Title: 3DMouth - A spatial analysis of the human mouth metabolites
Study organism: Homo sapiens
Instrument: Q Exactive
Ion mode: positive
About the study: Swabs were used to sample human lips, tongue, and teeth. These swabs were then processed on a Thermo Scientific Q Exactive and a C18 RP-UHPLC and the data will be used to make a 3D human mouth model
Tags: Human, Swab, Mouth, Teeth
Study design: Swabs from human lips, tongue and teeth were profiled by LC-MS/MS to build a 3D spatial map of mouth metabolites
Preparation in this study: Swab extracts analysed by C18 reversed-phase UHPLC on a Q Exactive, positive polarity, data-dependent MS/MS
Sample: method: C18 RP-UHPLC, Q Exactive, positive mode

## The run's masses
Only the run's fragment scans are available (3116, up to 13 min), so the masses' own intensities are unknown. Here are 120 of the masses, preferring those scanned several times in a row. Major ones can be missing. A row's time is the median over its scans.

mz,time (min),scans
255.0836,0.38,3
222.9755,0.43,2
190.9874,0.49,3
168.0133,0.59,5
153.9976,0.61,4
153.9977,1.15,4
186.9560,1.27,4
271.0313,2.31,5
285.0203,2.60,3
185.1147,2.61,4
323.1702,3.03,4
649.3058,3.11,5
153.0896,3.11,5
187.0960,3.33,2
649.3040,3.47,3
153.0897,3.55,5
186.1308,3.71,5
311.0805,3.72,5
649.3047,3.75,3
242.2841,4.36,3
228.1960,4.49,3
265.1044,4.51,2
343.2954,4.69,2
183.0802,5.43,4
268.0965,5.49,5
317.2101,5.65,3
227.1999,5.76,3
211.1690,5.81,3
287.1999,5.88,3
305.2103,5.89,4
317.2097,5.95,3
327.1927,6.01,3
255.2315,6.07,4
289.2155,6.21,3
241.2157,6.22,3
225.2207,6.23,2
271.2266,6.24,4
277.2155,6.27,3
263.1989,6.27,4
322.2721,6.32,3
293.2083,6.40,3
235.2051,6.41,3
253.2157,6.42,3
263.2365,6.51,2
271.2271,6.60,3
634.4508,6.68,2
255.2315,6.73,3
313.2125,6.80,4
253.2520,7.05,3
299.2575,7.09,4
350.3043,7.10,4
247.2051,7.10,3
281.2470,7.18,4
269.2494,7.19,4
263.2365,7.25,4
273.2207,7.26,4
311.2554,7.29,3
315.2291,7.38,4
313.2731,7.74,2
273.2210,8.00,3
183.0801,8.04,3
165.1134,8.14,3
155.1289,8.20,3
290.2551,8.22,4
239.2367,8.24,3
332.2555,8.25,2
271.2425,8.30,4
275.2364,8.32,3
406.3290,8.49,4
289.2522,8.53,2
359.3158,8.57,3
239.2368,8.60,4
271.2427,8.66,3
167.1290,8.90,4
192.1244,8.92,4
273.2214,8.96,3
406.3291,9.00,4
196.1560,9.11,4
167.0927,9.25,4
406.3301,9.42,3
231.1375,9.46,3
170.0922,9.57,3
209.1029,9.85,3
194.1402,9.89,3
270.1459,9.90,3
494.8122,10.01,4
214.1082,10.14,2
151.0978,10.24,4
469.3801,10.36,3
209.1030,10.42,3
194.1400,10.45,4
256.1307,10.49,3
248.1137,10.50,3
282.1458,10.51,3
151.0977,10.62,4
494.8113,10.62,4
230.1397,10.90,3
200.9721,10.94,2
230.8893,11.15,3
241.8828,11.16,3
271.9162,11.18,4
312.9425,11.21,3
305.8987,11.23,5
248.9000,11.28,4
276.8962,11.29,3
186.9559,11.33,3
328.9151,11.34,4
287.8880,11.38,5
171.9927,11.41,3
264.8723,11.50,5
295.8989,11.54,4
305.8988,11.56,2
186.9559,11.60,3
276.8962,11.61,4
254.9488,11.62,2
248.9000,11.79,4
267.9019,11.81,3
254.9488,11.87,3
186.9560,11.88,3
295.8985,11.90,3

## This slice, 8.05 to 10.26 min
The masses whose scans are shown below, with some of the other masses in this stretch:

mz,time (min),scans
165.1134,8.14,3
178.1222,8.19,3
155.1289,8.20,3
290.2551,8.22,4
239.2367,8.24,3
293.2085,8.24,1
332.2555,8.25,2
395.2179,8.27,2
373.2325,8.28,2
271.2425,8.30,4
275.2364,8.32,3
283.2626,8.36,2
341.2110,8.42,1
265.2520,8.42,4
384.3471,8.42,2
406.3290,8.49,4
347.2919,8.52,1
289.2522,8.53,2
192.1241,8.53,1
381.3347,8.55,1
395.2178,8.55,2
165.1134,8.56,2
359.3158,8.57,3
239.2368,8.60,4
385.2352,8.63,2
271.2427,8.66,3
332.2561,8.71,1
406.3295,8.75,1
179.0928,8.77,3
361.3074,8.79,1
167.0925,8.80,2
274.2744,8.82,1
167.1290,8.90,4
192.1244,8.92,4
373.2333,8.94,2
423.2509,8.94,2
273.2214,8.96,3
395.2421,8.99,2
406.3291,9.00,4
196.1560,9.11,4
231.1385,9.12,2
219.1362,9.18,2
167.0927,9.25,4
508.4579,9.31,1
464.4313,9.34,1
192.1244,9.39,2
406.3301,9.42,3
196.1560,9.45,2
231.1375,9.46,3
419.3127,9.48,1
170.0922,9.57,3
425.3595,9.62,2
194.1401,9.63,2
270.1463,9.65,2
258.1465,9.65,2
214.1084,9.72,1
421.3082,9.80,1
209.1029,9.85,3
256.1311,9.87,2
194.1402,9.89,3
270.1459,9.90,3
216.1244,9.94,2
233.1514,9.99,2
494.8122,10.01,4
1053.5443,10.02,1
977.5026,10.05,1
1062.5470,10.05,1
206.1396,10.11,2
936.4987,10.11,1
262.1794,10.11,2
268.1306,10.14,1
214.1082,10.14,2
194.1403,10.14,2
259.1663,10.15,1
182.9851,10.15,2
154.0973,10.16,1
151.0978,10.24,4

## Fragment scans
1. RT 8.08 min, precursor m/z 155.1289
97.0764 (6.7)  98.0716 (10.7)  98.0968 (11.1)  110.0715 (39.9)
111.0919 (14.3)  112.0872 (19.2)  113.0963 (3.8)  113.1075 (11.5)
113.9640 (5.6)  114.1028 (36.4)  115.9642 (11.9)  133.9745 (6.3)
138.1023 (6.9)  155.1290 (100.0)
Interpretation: Composition C7H15N4+; not identified further.
Peak formulas, by exact mass: 97.0764: C5H9N2+ loss of C2H6N2; 98.0716: C4H8N3+ loss of C3H7N; 98.0968: C6H12N+ loss of CH3N3; 110.0715: C5H8N3+ loss of C2H7N; 111.0919: C6H11N2+ loss of CH4N2; 112.0872: C5H10N3+ loss of C2H5N; 113.1075: C6H13N2+ loss of CH2N2; 114.1028: C5H12N3+ loss of C2H3N; 138.1023: C7H12N3+ loss of NH3; 155.1290: C7H15N4+ precursor

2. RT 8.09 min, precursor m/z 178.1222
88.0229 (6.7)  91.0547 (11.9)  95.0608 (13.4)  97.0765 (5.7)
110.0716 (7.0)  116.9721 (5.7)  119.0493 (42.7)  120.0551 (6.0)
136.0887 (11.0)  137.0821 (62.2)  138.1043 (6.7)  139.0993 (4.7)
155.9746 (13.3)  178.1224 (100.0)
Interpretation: Composition C11H16NO+; not identified further.

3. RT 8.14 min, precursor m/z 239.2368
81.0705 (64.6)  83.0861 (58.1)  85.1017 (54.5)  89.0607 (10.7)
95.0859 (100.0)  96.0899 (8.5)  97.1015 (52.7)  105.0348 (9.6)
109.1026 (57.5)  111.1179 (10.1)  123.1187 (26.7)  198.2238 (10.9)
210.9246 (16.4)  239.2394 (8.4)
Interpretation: Composition C16H31O+; not identified further. Likely class: Fatty Acyls.
Peak formulas, by exact mass: 81.0705: C6H9+; 83.0861: C6H11+; 85.1017: C6H13+; 95.0859: C7H11+; 97.1015: C7H13+; 109.1026: C8H13+; 111.1179: C8H15+; 239.2394: C16H31O+ precursor

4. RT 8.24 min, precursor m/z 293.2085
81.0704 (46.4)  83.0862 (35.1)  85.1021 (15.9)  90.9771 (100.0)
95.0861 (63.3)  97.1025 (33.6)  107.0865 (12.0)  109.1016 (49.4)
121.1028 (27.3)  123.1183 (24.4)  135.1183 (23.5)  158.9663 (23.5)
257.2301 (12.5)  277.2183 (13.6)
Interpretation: Small ions: 109.1016 C8H13+, 95.0861 C7H11+, 85.1021 C6H13+, 83.0862 C6H11+, 81.0704 C6H9+.

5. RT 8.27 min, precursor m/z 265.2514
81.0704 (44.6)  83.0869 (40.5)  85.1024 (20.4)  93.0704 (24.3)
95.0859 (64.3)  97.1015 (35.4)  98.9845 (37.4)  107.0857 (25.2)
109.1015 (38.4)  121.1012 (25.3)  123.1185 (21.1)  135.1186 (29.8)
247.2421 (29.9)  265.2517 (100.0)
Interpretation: Neutral losses: H2O to 247.2421. Small ions: 121.1012 C9H13+, 109.1015 C8H13+, 107.0857 C8H11+, 97.1015 C7H13+, 95.0859 C7H11+, 93.0704 C7H9+, 81.0704 C6H9+.

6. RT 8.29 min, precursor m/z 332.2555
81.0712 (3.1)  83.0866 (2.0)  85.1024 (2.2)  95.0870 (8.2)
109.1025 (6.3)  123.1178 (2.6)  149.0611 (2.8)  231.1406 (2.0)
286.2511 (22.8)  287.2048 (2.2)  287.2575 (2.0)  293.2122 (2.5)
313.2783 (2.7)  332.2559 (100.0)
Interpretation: Ion formula probably C19H35NNaO2+. This ion alone may not settle the call.
Peak formulas, by exact mass: 81.0712: C6H9+; 83.0866: C6H11+; 85.1024: C6H13+; 95.0870: C7H11+; 109.1025: C8H13+; 123.1178: C9H15+; 286.2511: C18H33NNa+ loss of CH2O2; 332.2559: C19H35NNaO2+ precursor

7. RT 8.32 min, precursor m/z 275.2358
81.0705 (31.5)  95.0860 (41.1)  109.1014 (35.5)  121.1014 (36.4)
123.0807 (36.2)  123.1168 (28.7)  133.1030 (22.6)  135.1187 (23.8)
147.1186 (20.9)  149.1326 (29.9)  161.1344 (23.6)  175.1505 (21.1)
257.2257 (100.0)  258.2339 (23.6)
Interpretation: Neutral losses: H2O to 257.2257. Small ions: 149.1326 C11H17+, 123.1168 C9H15+, 123.0807 C8H11O+, 121.1014 C9H13+, 109.1014 C8H13+, 95.0860 C7H11+, 81.0705 C6H9+.

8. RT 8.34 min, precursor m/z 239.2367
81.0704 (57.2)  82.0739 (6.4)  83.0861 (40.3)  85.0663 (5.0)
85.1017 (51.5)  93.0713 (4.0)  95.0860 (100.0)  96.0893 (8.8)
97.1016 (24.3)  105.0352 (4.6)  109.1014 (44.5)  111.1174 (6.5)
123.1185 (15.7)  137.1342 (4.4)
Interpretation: Composition C16H31O+; not identified further.
Peak formulas, by exact mass: 81.0704: C6H9+; 83.0861: C6H11+; 85.1017: C6H13+; 95.0860: C7H11+; 97.1016: C7H13+; 109.1014: C8H13+; 111.1174: C8H15+

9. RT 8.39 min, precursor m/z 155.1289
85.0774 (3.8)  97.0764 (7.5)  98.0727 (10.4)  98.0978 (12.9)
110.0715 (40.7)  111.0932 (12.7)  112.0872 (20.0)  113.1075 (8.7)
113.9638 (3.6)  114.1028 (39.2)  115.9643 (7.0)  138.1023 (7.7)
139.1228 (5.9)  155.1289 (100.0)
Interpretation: Composition C7H15N4+; not identified further.
Peak formulas, by exact mass: 85.0774: C4H9N2+ loss of C3H6N2; 97.0764: C5H9N2+ loss of C2H6N2; 98.0727: C4H8N3+ loss of C3H7N; 98.0978: C6H12N+ loss of CH3N3; 110.0715: C5H8N3+ loss of C2H7N; 111.0932: C6H11N2+ loss of CH4N2; 112.0872: C5H10N3+ loss of C2H5N; 113.1075: C6H13N2+ loss of CH2N2; 114.1028: C5H12N3+ loss of C2H3N; 138.1023: C7H12N3+ loss of NH3; 155.1289: C7H15N4+ precursor

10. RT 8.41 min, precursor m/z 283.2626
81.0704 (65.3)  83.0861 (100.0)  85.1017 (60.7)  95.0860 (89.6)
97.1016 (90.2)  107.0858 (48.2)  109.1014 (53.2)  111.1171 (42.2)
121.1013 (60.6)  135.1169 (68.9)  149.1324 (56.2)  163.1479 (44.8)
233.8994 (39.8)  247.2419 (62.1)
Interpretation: Composition C18H35O2+; not identified further.
Peak formulas, by exact mass: 81.0704: C6H9+; 83.0861: C6H11+; 85.1017: C6H13+; 95.0860: C7H11+; 97.1016: C7H13+; 107.0858: C8H11+; 109.1014: C8H13+; 111.1171: C8H15+; 121.1013: C9H13+; 135.1169: C10H15+; 149.1324: C11H17+

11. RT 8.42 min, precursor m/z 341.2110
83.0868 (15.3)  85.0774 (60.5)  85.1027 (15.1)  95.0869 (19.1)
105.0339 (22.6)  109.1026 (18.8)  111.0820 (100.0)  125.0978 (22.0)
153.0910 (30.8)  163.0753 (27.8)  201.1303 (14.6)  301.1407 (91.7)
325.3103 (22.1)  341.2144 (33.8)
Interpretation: Ion formula probably C22H29O3+. Much of the strong signal is not assigned to this ion.

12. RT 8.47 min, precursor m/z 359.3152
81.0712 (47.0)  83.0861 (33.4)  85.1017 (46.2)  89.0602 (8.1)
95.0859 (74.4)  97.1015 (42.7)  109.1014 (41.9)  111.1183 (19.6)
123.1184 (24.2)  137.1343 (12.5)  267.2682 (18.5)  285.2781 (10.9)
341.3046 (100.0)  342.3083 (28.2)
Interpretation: Ion formula probably C21H43O4+. This ion alone may not settle the call.
Peak formulas, by exact mass: 81.0712: C6H9+; 83.0861: C6H11+; 85.1017: C6H13+; 95.0859: C7H11+; 97.1015: C7H13+; 109.1014: C8H13+; 111.1183: C8H15+

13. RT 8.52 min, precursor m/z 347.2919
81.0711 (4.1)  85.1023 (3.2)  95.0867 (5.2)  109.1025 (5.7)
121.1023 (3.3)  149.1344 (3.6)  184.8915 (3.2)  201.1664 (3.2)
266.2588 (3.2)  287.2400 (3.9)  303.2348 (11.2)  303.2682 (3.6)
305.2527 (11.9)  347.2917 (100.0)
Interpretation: Composition C21H40NaO2+; not identified further. This ion alone may not settle the call.

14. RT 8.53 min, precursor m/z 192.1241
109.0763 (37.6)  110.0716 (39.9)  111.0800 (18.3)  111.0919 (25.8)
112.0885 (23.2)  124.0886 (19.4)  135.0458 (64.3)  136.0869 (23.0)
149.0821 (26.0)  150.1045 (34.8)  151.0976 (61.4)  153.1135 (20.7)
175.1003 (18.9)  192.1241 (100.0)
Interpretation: Composition C9H14N5+; not identified further. This scan alone may not settle the call.
Peak formulas, by exact mass: 109.0763: C6H9N2+ loss of C3H5N3; 110.0716: C5H8N3+ loss of C4H6N2; 111.0919: C6H11N2+ loss of C3H3N3; 136.0869: C7H10N3+ loss of C2H4N2; 149.0821: C7H9N4+ loss of C2H5N; 151.0976: C7H11N4+ loss of C2H3N; 153.1135: C7H13N4+ loss of C2HN; 192.1241: C9H14N5+ precursor

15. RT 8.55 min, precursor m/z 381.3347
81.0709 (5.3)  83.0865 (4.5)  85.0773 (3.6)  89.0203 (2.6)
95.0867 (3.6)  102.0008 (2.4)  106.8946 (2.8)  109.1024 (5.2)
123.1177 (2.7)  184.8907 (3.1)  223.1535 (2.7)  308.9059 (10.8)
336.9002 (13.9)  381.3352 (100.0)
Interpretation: Small ions: 123.1177 C9H15+, 83.0865 C6H11+, 81.0709 C6H9+.

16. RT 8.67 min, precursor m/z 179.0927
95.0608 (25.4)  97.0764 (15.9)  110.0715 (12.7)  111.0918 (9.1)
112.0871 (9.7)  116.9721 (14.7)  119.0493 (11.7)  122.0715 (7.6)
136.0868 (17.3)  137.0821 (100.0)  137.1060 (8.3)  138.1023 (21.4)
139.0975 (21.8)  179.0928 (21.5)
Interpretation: Ion C8H11N4O+, likely [M+H]+ of C8H10N4O; structure open.
Peak formulas, by exact mass: 95.0608: C5H7N2+ loss of C3H4N2O; 97.0764: C5H9N2+ loss of C3H2N2O; 110.0715: C5H8N3+ loss of C3H3NO; 111.0918: C6H11N2+ loss of C2N2O; 112.0871: C5H10N3+ loss of C3HNO; 122.0715: C6H8N3+ loss of C2H3NO; 136.0868: C7H10N3+ loss of HNCO; 137.0821: C6H9N4+ loss of C2H2O; 179.0928: C8H11N4O+ precursor

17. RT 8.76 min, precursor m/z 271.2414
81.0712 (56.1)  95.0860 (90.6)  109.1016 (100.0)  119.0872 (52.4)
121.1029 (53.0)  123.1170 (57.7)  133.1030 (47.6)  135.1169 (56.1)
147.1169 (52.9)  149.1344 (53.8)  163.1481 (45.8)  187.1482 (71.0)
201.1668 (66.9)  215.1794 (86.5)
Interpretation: Neutral losses: C4H8 to 215.1794. Small ions: 135.1169 C10H15+, 123.1170 C9H15+, 109.1016 C8H13+, 95.0860 C7H11+.

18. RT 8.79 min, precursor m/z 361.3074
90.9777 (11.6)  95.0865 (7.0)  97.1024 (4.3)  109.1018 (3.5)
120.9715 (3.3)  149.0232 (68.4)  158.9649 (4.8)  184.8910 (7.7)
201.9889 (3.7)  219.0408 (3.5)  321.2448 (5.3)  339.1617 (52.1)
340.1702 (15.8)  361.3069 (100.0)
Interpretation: Small ions: 109.1018 C8H13+, 95.0865 C7H11+.

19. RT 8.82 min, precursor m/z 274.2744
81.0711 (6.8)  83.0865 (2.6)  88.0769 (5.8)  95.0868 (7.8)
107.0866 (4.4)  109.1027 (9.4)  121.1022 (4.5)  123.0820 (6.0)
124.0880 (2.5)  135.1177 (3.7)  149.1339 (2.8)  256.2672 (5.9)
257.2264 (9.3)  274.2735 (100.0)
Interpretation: Unknown.

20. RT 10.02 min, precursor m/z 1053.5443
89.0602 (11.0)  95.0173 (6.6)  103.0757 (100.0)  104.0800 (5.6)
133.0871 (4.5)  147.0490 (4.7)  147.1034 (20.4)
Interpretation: Small ions: 103.0757 C5H11O2+, 89.0602 C4H9O2+.

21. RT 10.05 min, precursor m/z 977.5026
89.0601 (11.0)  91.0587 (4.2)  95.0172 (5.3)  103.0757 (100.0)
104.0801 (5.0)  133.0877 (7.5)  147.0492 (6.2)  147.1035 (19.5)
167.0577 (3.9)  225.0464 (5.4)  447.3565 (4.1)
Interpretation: Small ions: 103.0757 C5H11O2+, 89.0601 C4H9O2+.

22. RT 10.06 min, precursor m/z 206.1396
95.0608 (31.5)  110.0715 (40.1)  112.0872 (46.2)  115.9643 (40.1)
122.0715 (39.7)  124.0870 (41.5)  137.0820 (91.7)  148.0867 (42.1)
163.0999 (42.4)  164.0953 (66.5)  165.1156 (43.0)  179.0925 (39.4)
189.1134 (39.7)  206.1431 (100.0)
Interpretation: Neutral losses: NH3 to 189.1134. Small ions: 124.0870 C6H10N3+, 122.0715 C6H8N3+, 112.0872 C5H10N3+, 110.0715 C5H8N3+, 95.0608 C5H7N2+. Possible markers: 110.0715 (histidine immonium).

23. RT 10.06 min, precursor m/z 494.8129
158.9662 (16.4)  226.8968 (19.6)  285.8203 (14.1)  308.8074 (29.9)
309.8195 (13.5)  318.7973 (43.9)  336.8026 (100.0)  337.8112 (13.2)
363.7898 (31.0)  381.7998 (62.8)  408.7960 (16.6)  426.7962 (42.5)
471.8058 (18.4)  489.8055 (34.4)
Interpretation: Reads as inorganic or metal-containing ion.

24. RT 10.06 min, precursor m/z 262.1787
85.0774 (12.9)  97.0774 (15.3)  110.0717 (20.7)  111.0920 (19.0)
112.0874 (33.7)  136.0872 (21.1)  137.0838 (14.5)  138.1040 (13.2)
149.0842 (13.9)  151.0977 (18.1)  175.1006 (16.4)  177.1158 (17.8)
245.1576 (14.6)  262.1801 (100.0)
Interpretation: Ion formula probably C16H24NO2+.

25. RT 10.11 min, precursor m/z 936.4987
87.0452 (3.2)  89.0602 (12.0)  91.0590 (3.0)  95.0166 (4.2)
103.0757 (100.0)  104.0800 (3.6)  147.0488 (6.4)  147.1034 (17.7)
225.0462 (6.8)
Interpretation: Small ions: 103.0757 C5H11O2+, 89.0602 C4H9O2+.

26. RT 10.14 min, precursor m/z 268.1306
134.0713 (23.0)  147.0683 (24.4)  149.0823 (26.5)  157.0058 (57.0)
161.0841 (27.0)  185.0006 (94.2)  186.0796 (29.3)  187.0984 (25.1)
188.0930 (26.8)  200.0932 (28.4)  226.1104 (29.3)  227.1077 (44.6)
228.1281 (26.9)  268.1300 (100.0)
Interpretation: Reads as calcium adduct ion (CaC9H23N3O2Na+).

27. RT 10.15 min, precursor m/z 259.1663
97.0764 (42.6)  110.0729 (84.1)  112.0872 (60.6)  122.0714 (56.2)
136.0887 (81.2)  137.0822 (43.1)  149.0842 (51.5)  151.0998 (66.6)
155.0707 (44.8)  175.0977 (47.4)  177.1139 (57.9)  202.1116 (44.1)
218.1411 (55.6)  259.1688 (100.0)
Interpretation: Small ions: 155.0707 C8H11O3+, 122.0714 C6H8N3+, 112.0872 C5H10N3+, 97.0764 C5H9N2+.

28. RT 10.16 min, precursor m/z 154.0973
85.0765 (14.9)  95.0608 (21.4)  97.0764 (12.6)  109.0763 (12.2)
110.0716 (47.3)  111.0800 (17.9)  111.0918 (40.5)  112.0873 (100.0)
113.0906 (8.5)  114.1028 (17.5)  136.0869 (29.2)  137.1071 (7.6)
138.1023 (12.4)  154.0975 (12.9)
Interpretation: [M+H]+ of C7H11N3O; best candidate, uncertain: N-Acetylhistamine, CC(=O)NCCc1c[nH]cn1.
Possible structures for C7H11N3O [M+H]+ (probability): N-Acetylhistamine, CC(=O)NCCc1c[nH]cn1 0.56; other 0.44
Peak formulas, by exact mass: 85.0765: C4H9N2+ loss of C3H3NO; 95.0608: C5H7N2+ loss of C2H5NO; 97.0764: C5H9N2+ loss of C2H3NO; 109.0763: C6H9N2+ loss of CH3NO; 110.0716: C5H8N3+ loss of C2H4O; 111.0918: C6H11N2+ loss of HNCO; 112.0873: C5H10N3+ loss of C2H2O; 136.0869: C7H10N3+ loss of H2O; 154.0975: C7H12N3O+ precursor

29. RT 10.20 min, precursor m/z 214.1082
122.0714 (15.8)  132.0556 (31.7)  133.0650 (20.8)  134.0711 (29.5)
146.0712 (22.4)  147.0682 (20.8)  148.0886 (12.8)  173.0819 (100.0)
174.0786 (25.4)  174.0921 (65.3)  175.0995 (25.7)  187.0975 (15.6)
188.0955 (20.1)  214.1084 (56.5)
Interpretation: Ion formula probably C11H12N5+. This spectrum alone may not be enough to confirm it.

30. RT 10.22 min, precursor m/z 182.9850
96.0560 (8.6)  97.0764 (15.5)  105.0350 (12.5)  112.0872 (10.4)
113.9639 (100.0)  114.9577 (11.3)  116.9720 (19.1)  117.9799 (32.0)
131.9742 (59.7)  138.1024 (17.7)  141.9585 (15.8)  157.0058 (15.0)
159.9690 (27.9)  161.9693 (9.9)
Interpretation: Reads as inorganic or metal-containing ion.

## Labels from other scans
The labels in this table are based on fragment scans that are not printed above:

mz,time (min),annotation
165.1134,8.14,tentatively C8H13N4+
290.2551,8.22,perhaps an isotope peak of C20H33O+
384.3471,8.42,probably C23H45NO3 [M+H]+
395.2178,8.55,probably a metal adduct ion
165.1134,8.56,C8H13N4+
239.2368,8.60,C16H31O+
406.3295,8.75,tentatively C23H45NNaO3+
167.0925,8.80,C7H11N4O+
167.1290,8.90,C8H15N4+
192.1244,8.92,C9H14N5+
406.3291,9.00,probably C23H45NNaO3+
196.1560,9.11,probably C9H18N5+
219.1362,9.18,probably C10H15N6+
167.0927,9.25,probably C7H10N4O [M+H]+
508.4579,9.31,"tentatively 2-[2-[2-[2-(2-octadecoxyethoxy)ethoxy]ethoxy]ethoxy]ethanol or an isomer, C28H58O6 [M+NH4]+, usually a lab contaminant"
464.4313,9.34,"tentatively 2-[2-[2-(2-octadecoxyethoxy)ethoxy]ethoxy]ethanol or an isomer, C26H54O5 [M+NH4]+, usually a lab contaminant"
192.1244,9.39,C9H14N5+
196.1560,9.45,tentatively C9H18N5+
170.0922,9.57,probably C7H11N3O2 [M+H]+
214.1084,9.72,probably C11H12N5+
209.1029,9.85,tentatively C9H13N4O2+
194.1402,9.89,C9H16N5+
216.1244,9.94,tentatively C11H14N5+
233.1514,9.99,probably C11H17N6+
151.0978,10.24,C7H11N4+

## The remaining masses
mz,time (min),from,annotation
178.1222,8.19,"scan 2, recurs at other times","probably C11H16NO+ (perhaps background, or a peak's tail)"
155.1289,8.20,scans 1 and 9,C7H15N4+
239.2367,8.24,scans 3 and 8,C16H31O+
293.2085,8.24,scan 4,no label
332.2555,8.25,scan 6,tentatively C19H35NNaO2+
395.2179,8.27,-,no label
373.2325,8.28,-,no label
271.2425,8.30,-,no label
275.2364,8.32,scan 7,no label
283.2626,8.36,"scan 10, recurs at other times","C18H35O2+ (perhaps background, or a peak's tail)"
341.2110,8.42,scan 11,tentatively C22H29O3+ (the spectrum may be mixed)
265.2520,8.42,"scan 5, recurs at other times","no label (perhaps background, or a peak's tail)"
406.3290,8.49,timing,probably [M+Na]+ of the molecule that gives 384.3471 (C23H45NO3)
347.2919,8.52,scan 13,probably C21H40NaO2+
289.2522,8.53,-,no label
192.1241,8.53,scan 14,probably C9H14N5+
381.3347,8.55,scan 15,no label
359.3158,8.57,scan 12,tentatively C21H43O4+
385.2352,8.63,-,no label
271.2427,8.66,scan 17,no label
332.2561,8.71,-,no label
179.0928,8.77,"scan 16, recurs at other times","probably C8H10N4O [M+H]+ (perhaps background, or a peak's tail)"
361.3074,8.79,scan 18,no label
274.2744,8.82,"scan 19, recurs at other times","no label (perhaps background, or a peak's tail)"
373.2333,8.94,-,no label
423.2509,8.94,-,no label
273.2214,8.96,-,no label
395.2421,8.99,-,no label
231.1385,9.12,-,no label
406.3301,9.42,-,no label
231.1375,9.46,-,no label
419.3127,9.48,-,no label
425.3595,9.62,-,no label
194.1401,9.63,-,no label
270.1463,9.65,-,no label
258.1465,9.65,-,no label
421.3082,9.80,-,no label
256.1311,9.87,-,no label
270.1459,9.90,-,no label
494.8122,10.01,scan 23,probably an inorganic or metal-containing ion
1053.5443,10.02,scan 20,no label
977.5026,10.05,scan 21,no label
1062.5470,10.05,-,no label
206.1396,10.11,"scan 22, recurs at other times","no label (perhaps background, or a peak's tail)"
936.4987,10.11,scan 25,no label
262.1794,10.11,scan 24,tentatively C16H24NO2+
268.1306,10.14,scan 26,probably a calcium adduct ion
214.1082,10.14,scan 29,tentatively C11H12N5+
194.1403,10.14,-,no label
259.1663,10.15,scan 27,no label
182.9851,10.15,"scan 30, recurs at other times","probably an inorganic or metal-containing ion (perhaps background, or a peak's tail)"
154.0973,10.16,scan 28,"tentatively N-Acetylhistamine, C7H11N3O [M+H]+"

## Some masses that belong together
- At 8.42 min, 2 masses probably come from one molecule, C23H45NO3: 384.3471 [M+H]+ and 406.3290 [M+Na]+.